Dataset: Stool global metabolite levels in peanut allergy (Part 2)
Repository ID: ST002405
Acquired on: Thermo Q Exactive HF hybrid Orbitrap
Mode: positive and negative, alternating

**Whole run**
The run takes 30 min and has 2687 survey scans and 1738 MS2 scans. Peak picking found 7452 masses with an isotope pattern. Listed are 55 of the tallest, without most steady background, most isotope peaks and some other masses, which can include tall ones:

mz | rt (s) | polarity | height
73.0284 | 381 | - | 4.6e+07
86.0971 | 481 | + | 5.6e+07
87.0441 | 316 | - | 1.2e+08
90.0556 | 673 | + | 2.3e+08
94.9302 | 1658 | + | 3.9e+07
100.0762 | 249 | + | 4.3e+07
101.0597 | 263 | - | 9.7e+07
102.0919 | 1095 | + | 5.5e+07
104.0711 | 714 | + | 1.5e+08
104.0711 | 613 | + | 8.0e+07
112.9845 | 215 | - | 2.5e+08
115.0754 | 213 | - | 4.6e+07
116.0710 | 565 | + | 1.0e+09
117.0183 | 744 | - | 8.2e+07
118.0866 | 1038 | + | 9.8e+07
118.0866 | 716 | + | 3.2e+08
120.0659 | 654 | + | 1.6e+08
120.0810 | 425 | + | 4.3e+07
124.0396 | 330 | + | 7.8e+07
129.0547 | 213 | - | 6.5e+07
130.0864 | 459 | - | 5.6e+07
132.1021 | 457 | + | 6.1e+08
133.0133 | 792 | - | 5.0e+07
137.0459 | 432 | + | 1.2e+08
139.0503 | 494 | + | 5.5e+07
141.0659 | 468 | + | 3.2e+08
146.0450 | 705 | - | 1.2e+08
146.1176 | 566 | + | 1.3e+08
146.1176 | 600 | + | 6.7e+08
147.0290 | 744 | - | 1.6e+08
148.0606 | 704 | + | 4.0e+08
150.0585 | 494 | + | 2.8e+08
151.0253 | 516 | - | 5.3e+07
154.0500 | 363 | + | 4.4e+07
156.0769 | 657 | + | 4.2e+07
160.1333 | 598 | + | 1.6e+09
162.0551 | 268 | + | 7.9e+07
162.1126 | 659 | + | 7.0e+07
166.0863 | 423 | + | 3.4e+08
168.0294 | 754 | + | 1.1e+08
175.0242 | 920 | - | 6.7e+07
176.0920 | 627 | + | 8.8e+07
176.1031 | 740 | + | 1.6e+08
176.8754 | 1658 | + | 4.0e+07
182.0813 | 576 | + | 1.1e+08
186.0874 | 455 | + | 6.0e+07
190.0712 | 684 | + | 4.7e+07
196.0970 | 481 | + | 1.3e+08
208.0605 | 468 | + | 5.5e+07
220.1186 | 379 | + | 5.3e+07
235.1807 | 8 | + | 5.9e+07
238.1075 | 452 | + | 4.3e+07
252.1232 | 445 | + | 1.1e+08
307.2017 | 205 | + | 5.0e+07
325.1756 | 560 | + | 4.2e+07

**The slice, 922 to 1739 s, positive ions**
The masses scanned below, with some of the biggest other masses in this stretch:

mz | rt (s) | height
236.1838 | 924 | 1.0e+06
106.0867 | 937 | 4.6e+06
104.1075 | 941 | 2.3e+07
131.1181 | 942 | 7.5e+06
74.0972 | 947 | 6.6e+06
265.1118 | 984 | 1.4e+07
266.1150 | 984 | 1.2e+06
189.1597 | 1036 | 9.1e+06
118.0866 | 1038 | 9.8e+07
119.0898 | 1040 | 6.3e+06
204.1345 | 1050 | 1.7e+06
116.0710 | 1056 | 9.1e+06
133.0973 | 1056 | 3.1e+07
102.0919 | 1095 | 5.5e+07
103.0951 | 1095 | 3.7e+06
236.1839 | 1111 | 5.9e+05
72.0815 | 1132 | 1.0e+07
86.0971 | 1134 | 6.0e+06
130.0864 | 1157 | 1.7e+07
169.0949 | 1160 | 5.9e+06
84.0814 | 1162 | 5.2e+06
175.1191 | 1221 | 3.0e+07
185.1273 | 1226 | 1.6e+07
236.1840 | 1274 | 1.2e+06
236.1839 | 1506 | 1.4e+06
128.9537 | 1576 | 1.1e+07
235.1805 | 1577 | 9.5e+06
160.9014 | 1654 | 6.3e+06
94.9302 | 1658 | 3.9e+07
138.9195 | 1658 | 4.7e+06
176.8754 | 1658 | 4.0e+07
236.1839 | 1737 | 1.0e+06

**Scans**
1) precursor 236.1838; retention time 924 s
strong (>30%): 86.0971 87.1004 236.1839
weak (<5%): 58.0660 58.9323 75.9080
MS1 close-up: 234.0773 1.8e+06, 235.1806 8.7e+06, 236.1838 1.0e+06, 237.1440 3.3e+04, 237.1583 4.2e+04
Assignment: C14H23N2O+; most likely C14H22N2O as [M+H]+. No structure assigned. What was isolated is the M+1 isotope of that ion. Estimated probability 0.92.

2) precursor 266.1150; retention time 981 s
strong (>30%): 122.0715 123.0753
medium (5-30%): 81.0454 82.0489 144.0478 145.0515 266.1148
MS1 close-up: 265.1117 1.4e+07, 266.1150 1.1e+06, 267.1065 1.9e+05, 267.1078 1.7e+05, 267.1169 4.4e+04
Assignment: [M]+ of C12H17N4OS, probably Thiamine, Cc1ncc(C[n+]2csc(CCO)c2C)c(N)n1. Estimated probability 0.77. Class: Diazines. What was isolated is the M+1 isotope of that ion.

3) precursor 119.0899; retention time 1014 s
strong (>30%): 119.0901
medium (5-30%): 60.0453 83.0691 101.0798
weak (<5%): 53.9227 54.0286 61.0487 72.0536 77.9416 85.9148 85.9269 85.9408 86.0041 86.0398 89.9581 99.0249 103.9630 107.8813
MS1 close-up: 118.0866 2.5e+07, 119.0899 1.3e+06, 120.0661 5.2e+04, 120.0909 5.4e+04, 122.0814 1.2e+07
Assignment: Losses from the precursor: H2O to 101.0798, 2 H2O to 83.0691. No confident formula. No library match.

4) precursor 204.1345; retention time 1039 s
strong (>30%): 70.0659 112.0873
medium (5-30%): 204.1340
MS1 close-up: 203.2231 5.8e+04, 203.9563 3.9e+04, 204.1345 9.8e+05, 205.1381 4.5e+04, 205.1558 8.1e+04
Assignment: Ion formula probably C8H18N3O3+. Another ion of the same compound would help confirm this. Estimated probability 0.82.

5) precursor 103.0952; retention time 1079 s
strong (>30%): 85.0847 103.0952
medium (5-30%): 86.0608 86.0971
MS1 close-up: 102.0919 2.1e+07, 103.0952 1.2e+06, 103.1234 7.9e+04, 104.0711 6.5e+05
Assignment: Losses from the precursor: H2O to 85.0847. No confident formula. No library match.

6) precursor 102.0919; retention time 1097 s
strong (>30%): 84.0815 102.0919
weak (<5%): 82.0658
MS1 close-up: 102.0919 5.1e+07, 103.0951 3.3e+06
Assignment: Losses from the precursor: H2O to 84.0815. Ion formula probably C5H12NO+. Estimated probability 0.53.

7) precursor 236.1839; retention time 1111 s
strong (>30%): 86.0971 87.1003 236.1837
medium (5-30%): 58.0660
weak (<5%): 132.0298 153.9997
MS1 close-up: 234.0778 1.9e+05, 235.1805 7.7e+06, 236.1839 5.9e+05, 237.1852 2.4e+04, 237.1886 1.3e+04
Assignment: C14H23N2O+; most likely C14H22N2O as [M+H]+. No structure assigned. What was isolated is the M+1 isotope of that ion. Estimated probability 0.92.

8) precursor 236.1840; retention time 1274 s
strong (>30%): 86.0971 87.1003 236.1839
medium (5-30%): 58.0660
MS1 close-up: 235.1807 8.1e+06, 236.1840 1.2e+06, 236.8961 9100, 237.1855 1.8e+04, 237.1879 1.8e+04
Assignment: C14H23N2O+; most likely C14H22N2O as [M+H]+. No structure assigned. What was isolated is the M+1 isotope of that ion. Estimated probability 0.92.

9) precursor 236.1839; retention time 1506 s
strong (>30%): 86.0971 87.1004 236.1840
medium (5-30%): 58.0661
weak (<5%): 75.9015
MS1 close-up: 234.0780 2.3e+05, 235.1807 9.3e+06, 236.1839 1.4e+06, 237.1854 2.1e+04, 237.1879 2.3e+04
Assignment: C14H23N2O+; most likely C14H22N2O as [M+H]+. No structure assigned. What was isolated is the M+1 isotope of that ion. Estimated probability 0.92.

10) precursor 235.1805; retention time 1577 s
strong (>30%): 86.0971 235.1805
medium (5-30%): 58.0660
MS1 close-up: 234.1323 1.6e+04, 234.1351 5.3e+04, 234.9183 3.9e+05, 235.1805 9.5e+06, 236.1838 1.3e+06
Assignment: C14H23N2O+; most likely C14H22N2O as [M+H]+. No structure assigned. Estimated probability 0.99.

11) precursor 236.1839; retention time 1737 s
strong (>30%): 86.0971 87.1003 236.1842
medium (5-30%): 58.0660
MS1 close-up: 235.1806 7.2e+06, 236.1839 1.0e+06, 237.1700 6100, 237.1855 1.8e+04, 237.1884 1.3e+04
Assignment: C14H23N2O+; most likely C14H22N2O as [M+H]+. No structure assigned. What was isolated is the M+1 isotope of that ion. Estimated probability 0.92.

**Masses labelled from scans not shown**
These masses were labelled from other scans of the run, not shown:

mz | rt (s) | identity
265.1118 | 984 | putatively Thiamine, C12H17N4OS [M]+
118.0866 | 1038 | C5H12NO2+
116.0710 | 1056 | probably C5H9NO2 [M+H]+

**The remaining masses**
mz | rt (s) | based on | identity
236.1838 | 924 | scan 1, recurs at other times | perhaps an isotope peak of C14H23N2O+ (perhaps background, or a peak's tail)
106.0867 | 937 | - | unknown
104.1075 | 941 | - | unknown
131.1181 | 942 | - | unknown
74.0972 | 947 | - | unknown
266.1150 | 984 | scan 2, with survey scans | probably an isotope peak of 265.1118
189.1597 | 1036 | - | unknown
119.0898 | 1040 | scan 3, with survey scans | probably an isotope peak of 118.0866
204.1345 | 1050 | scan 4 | tentatively C8H18N3O3+
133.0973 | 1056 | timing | probably [M+NH4]+ of the molecule that gives 116.0710 (C5H9NO2)
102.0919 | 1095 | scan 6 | tentatively C5H12NO+
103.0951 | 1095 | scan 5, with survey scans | probably an isotope peak of 102.0919
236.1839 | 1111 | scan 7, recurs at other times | perhaps an isotope peak of C14H23N2O+ (perhaps background, or a peak's tail)
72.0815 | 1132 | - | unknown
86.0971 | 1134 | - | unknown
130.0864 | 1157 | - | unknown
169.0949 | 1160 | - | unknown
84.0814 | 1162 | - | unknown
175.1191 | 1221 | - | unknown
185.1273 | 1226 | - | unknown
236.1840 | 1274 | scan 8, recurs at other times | perhaps an isotope peak of C14H23N2O+ (perhaps background, or a peak's tail)
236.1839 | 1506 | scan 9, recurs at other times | perhaps an isotope peak of C14H23N2O+ (perhaps background, or a peak's tail)
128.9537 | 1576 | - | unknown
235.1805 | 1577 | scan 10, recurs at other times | probably C14H22N2O [M+H]+ (perhaps background, or a peak's tail)
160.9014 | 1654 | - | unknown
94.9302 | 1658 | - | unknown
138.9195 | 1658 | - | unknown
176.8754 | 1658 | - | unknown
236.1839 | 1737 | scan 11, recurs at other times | perhaps an isotope peak of C14H23N2O+ (perhaps background, or a peak's tail)

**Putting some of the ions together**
- At 1056 s, 2 masses probably come from one molecule, C5H9NO2: 116.0710 [M+H]+ and 133.0973 [M+NH4]+.